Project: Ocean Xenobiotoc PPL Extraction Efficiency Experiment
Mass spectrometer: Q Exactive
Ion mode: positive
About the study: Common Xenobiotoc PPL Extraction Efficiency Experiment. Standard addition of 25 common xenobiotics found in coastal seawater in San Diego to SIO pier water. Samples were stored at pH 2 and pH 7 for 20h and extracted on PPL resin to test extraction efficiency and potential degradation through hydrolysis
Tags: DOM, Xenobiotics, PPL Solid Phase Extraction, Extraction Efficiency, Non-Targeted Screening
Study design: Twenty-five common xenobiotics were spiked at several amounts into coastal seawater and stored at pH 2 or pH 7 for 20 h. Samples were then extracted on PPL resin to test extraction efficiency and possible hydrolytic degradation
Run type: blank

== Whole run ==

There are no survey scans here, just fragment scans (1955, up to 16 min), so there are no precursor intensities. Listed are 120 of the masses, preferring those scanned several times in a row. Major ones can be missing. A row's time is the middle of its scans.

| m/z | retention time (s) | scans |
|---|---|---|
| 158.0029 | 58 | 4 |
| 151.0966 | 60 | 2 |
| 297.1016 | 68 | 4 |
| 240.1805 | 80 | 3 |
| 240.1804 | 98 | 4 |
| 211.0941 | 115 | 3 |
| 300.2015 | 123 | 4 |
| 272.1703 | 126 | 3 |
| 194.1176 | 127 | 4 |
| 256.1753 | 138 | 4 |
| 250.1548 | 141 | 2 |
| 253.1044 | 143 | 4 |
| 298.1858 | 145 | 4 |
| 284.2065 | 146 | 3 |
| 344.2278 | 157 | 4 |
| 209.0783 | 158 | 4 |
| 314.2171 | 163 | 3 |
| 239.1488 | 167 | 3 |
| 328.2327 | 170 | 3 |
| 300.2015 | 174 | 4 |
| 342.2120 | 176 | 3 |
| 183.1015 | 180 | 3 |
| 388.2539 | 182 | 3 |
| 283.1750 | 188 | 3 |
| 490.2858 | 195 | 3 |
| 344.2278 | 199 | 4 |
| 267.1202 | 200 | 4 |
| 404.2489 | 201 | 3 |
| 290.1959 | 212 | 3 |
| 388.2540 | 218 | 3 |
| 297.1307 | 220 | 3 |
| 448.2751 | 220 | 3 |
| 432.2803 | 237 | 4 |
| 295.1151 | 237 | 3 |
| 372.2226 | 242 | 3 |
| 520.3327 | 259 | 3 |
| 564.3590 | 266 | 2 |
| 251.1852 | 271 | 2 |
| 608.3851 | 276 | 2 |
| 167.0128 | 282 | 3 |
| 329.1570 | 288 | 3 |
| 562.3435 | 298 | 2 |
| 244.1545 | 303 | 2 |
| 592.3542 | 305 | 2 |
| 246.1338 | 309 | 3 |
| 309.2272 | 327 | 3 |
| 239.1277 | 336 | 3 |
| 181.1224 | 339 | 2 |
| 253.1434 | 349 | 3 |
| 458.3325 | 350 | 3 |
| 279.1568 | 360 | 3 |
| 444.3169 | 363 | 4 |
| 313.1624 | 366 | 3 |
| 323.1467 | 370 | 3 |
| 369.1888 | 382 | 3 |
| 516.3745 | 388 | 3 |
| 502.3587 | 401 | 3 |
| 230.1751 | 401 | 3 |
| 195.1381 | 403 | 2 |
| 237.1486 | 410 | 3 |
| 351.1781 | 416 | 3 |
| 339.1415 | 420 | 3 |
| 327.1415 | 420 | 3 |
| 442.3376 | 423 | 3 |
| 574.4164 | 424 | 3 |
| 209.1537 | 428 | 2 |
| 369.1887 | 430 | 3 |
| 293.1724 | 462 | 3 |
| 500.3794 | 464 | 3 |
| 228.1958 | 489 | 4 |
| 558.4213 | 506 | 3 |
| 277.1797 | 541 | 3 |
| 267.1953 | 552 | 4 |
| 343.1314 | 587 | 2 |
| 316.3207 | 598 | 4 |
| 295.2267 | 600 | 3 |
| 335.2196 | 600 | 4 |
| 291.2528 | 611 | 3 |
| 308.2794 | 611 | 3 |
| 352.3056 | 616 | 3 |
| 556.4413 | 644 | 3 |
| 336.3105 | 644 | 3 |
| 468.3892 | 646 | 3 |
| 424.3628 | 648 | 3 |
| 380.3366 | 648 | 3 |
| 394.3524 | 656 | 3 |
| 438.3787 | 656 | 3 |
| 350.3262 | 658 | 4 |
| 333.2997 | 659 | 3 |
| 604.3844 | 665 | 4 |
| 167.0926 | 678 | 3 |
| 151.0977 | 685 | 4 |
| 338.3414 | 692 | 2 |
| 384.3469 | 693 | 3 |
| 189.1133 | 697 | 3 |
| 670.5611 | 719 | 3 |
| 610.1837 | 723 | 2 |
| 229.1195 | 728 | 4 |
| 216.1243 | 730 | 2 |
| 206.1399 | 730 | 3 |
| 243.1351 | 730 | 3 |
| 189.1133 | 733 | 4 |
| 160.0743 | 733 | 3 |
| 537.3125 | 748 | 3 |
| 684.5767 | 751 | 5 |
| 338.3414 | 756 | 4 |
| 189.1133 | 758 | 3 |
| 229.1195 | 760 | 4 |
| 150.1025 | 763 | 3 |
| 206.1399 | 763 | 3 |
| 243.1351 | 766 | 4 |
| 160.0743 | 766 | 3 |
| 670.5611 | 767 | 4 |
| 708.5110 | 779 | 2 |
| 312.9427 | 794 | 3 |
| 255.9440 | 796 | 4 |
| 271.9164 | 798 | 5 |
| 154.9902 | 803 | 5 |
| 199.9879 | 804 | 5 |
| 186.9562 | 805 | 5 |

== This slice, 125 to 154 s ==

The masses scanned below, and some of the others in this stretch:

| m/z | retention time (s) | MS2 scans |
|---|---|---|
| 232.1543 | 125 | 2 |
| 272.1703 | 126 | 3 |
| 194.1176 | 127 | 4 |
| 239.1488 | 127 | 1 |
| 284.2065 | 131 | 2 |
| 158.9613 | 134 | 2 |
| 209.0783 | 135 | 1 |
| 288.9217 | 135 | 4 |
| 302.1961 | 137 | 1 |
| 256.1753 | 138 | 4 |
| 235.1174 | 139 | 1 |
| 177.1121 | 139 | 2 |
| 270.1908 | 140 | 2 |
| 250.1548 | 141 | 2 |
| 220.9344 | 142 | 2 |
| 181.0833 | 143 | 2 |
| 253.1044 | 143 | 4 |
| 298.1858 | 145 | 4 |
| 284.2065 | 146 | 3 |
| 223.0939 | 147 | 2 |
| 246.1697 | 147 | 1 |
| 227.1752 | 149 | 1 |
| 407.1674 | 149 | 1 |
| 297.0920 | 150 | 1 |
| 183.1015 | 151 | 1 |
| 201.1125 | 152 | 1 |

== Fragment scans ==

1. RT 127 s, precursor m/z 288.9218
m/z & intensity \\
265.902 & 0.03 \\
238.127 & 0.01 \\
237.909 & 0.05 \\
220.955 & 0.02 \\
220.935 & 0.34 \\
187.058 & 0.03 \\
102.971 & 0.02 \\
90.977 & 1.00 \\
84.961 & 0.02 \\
Likely inorganic or metal-containing ion. (p = 0.80)

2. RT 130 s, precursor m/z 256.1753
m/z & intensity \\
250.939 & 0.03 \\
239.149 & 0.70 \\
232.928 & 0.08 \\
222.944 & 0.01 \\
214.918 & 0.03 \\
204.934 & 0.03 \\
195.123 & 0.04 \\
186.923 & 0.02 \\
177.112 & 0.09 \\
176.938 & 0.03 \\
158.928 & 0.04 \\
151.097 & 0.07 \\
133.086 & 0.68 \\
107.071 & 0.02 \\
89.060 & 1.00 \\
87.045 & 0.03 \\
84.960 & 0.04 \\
C10H22O6, seen as [M+NH4]+; assigned to pentaethylene glycol, OCCOCCOCCOCCOCCO. (p = 0.91).
Structure candidates for C10H22O6 [M+NH4]+, most likely first: pentaethylene glycol, OCCOCCOCCOCCOCCO, p=0.91; other, p=0.09
Peak formulas, by exact mass: m/z 239.149 C10H23O6+; m/z 177.112 C8H17O4+ (*CCOCCOCCOCCO); m/z 151.097 C6H15O4+ (*OCCOCCOCCO); m/z 133.086 C6H13O3+ (*CCOCCOCCO); m/z 89.060 C4H9O2+ (*CCOCCO)

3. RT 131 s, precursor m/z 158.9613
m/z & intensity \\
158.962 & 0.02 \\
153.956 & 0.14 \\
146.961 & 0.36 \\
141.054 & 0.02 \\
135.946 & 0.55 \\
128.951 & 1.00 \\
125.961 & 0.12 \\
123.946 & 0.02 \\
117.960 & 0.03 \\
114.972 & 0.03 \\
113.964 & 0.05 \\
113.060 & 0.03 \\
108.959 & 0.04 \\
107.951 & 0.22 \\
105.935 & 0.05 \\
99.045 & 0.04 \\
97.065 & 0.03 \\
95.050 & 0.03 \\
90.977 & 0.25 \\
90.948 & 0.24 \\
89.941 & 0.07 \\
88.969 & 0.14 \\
Likely salt cluster ion. (p = 0.80)

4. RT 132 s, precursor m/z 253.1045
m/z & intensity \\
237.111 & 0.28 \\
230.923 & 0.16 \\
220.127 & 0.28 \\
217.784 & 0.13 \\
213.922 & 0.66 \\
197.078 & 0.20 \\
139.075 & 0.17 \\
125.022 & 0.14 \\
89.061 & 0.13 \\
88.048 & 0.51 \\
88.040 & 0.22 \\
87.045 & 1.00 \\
By mass alone: 88.040 C3H6NO2+, 87.045 C4H7O2+.

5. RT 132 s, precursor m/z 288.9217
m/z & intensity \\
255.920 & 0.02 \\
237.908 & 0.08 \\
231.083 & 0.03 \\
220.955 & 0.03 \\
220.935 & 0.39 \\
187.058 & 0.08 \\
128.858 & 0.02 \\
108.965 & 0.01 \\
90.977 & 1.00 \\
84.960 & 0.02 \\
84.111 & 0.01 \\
Likely inorganic or metal-containing ion. (p = 0.80)

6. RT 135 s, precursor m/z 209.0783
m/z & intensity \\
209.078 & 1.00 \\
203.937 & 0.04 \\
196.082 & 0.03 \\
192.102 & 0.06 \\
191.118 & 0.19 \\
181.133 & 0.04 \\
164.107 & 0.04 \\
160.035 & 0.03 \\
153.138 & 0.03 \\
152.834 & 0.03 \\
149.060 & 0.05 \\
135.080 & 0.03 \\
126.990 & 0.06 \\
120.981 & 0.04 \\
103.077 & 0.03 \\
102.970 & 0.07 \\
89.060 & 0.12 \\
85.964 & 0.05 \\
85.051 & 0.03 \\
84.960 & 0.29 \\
Ion formula probably C9H14NaO4+. This ion alone may not settle the call.

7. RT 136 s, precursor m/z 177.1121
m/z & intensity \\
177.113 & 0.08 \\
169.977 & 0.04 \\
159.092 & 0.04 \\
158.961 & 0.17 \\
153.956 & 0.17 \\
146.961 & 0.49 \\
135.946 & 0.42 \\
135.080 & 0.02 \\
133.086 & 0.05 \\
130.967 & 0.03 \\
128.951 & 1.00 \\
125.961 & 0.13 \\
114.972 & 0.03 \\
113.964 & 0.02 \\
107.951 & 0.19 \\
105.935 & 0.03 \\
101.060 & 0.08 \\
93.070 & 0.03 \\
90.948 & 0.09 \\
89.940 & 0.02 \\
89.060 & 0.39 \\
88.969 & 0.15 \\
C8H17O4+; most likely C8H16O4 as [M+H]+. No structure assigned. Much of the strong signal is not assigned to this ion.

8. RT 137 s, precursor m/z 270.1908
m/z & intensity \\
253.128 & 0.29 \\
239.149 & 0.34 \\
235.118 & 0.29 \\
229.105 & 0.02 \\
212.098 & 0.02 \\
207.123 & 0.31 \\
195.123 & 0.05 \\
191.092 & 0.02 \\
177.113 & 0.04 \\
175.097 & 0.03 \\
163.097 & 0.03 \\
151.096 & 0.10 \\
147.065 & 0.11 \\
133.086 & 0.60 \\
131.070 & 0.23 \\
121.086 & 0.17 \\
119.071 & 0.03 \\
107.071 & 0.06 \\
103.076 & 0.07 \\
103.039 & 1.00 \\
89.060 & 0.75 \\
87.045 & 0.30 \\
Precursor loses CH5N to 239.149. By mass alone: 121.086 C5H13O3+, 107.071 C4H11O3+.

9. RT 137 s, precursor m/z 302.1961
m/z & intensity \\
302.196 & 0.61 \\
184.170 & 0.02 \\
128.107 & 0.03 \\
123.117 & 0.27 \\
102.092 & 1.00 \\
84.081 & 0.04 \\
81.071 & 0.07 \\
C15H28NO5+; most likely C15H27NO5 as [M+H]+. No structure assigned. (p = 0.99).
Structure candidates for C15H27NO5 [M+H]+, most likely first: CC1(C)CC(OC(=O)CCC(=O)O)CC(C)(C)N1CCO, p=0.61; CC1(C)CC(O)CC(C)(C)N1CCOC(=O)CCC(=O)O, p=0.05; CCON1C(C)(C)CC(OC(=O)CCC(=O)O)CC1(C)C, p=0.04; CC(O)N1C(C)(C)CC(OC(=O)CCC(=O)O)CC1(C)C, p=0.03; other, p=0.27
Peak formulas, by exact mass: m/z 302.196 precursor; m/z 123.117 C9H15+; m/z 102.092 C5H12NO+; m/z 84.081 C5H10N+; m/z 81.071 C6H9+

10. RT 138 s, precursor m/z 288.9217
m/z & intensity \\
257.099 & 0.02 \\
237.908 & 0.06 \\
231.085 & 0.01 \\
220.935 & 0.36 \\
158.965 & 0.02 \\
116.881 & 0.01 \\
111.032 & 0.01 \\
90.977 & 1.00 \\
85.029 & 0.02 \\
Likely inorganic or metal-containing ion. (p = 0.80)

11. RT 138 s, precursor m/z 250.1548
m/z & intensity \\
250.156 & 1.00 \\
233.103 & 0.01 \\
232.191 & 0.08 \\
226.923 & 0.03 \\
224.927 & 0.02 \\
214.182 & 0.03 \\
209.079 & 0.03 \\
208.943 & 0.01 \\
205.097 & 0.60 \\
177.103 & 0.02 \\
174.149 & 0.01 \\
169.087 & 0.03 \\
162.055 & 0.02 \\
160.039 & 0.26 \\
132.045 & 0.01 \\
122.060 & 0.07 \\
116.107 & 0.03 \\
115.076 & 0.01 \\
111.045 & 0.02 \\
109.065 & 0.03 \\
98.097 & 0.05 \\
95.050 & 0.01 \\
Ion formula probably C13H20N3O2+. This ion alone may not settle the call. (p = 0.80).
Peak formulas, by exact mass: m/z 250.156 precursor; m/z 205.097 C11H13N2O2+; m/z 122.060 C7H8NO+; m/z 116.107 C6H14NO+; m/z 109.065 C7H9O+; m/z 98.097 C6H12N+

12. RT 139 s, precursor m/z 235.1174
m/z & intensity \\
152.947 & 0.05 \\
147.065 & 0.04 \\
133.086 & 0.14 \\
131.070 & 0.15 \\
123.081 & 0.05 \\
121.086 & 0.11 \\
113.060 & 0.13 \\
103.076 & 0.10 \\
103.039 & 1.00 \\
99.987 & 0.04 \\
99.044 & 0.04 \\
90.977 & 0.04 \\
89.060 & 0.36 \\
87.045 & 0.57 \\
The ion is C10H19O6+. (p = 0.99).
Peak formulas, by exact mass: m/z 133.086 C6H13O3+; m/z 131.070 C6H11O3+; m/z 121.086 C5H13O3+; m/z 113.060 C6H9O2+; m/z 103.076 C5H11O2+; m/z 103.039 C4H7O3+; m/z 89.060 C4H9O2+; m/z 87.045 C4H7O2+

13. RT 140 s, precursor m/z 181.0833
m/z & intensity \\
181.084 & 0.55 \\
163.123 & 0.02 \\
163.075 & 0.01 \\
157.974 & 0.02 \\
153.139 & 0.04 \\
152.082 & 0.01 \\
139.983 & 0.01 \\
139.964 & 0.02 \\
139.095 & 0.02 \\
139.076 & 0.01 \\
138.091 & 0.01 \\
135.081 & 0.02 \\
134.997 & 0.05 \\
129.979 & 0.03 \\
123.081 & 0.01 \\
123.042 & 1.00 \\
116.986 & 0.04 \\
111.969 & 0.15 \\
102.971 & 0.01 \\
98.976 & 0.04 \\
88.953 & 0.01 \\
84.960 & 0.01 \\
Ion formula probably C8H14NaO3+. (p = 0.73).
Structure candidates for C8H14O3 [M+Na]+, most likely first: 1-hydroxypropyl 2-methylbut-2-enoate, CC=C(C)C(=O)OC(O)CC, p=0.23; 1-hydroxypropyl 3-methylbut-2-enoate, CCC(O)OC(=O)C=C(C)C, p=0.07; 4-hydroxy-4-methylheptane-2,6-dione, CC(=O)CC(C)(O)CC(C)=O, p=0.04; other, p=0.66
Peak formulas, by exact mass: m/z 181.084 precursor; m/z 123.042 C5H8NaO2+

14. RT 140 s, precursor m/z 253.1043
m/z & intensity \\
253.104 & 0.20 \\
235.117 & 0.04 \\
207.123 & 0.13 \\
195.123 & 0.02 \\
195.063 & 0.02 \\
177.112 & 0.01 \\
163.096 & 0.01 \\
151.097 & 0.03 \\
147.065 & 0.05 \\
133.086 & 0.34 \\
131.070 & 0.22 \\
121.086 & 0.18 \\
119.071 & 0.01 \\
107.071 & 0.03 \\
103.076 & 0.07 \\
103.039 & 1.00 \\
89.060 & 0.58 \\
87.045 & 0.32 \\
By mass alone: 133.086 C6H13O3+, 131.070 C6H11O3+, 121.086 C5H13O3+, 103.076 C5H11O2+, 103.039 C4H7O3+, 89.060 C4H9O2+, 87.045 C4H7O2+. Formula candidates: C11H18NaO5+, score 0.14.

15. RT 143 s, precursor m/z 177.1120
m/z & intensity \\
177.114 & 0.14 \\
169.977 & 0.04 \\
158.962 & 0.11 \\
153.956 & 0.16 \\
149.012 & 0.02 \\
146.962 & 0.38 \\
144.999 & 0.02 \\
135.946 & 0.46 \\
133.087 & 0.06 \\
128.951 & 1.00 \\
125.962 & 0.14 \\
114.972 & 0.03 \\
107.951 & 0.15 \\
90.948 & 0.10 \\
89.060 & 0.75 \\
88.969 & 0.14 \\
The ion is C8H17O4+. Much of the strong signal is not assigned to this ion.

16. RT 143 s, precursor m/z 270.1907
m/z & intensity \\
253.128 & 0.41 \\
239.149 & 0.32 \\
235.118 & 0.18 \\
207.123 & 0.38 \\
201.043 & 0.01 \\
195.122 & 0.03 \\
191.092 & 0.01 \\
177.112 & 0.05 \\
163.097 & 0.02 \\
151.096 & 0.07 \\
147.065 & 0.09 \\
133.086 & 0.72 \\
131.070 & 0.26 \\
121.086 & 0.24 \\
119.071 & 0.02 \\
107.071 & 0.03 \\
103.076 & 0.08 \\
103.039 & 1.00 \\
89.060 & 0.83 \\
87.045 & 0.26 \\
Precursor loses CH5N to 239.149. By mass alone: 121.086 C5H13O3+.

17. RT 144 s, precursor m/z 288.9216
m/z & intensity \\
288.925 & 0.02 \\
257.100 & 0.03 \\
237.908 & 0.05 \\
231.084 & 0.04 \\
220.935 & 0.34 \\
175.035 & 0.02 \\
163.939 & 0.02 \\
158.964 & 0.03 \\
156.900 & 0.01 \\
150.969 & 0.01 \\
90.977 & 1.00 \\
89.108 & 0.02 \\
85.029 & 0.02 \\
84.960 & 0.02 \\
Likely inorganic or metal-containing ion. (p = 0.80)

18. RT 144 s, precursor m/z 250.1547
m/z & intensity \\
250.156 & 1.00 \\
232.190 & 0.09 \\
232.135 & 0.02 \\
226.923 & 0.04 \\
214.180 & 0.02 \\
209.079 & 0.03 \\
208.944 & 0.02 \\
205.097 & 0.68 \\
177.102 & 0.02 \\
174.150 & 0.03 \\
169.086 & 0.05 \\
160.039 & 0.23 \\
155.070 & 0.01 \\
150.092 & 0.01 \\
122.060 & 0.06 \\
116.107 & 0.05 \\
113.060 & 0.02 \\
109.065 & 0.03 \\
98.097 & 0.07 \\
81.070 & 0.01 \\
Precursor loses C2H7N to 205.097. By mass alone: 122.060 C7H8NO+, 116.107 C6H14NO+, 98.097 C6H12N+. Formula candidates: C13H20N3O2+, score 0.26.

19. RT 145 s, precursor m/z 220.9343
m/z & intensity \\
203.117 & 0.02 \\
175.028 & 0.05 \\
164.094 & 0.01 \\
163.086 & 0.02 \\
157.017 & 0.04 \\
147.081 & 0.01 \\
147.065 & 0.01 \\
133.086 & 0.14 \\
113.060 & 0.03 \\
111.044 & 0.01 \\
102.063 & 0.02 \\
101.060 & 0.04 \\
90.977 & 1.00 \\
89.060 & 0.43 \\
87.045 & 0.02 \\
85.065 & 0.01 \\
No annotation.

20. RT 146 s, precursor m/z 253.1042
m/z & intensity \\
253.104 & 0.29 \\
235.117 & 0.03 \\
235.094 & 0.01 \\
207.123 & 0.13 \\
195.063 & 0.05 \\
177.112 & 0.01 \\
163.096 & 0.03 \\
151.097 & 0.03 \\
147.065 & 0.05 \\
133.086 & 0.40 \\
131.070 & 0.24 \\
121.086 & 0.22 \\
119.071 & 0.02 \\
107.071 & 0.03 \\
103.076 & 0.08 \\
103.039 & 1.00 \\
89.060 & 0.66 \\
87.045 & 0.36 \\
By mass alone: 133.086 C6H13O3+, 131.070 C6H11O3+, 121.086 C5H13O3+, 103.076 C5H11O2+, 103.039 C4H7O3+, 89.060 C4H9O2+, 87.045 C4H7O2+. Formula candidates: C11H18NaO5+, score 0.11.

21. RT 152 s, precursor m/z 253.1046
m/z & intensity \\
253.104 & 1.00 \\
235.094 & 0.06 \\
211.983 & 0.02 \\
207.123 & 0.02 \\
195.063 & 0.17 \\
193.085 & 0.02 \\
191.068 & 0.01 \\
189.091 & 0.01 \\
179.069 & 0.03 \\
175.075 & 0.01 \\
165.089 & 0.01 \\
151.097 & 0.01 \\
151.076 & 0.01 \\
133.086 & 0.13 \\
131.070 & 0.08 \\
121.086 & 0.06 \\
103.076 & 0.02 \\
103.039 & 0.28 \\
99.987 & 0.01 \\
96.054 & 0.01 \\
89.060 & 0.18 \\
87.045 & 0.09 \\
Ion formula probably C11H18NaO5+. This spectrum alone may not be enough to confirm it. (p = 0.56).
Peak formulas, by exact mass: m/z 253.104 precursor; m/z 195.063 C8H12NaO4+; m/z 191.068 C9H12NaO3+; m/z 179.069 C8H12NaO3+; m/z 165.089 C8H14NaO2+; m/z 151.097 C6H15O4+; m/z 151.076 C9H11O2+; m/z 133.086 C6H13O3+; m/z 131.070 C6H11O3+; m/z 121.086 C5H13O3+; m/z 103.076 C5H11O2+; m/z 103.039 C4H7O3+; m/z 89.060 C4H9O2+; m/z 87.045 C4H7O2+

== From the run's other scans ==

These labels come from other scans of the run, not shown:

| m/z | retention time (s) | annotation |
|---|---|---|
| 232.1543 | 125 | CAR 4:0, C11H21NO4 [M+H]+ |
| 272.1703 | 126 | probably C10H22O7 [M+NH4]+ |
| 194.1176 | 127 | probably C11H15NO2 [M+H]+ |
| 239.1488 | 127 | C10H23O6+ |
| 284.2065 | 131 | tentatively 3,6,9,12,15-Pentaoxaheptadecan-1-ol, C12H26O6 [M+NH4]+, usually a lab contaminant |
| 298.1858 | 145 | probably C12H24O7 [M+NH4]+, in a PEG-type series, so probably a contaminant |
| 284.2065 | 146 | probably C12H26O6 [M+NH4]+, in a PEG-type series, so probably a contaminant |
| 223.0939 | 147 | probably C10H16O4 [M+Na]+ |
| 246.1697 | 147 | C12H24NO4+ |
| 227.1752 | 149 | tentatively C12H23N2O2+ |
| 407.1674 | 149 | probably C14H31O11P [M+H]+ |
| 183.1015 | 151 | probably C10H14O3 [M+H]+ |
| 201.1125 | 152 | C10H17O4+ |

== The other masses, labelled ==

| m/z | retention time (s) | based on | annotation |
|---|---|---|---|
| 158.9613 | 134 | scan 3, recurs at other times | probably a salt cluster ion (perhaps background, or a peak's tail) |
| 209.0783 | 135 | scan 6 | tentatively C9H14NaO4+ |
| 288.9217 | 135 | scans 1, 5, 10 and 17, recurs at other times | probably an inorganic or metal-containing ion (perhaps background, or a peak's tail) |
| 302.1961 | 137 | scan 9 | probably C15H27NO5 [M+H]+ |
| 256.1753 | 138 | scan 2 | pentaethylene glycol, C10H22O6 [M+NH4]+, usually a lab contaminant |
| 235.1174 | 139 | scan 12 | C10H19O6+ |
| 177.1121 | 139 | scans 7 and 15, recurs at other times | probably C8H16O4 [M+H]+ (the spectrum may be mixed) (perhaps background, or a peak's tail) |
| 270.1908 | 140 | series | probably an ethoxylated polymer, one of a series with steps of C2H4O |
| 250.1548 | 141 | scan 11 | tentatively C13H20N3O2+ |
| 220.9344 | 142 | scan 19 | unlabelled |
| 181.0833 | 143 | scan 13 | tentatively C8H14NaO3+ |
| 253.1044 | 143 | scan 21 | tentatively C11H18NaO5+ |
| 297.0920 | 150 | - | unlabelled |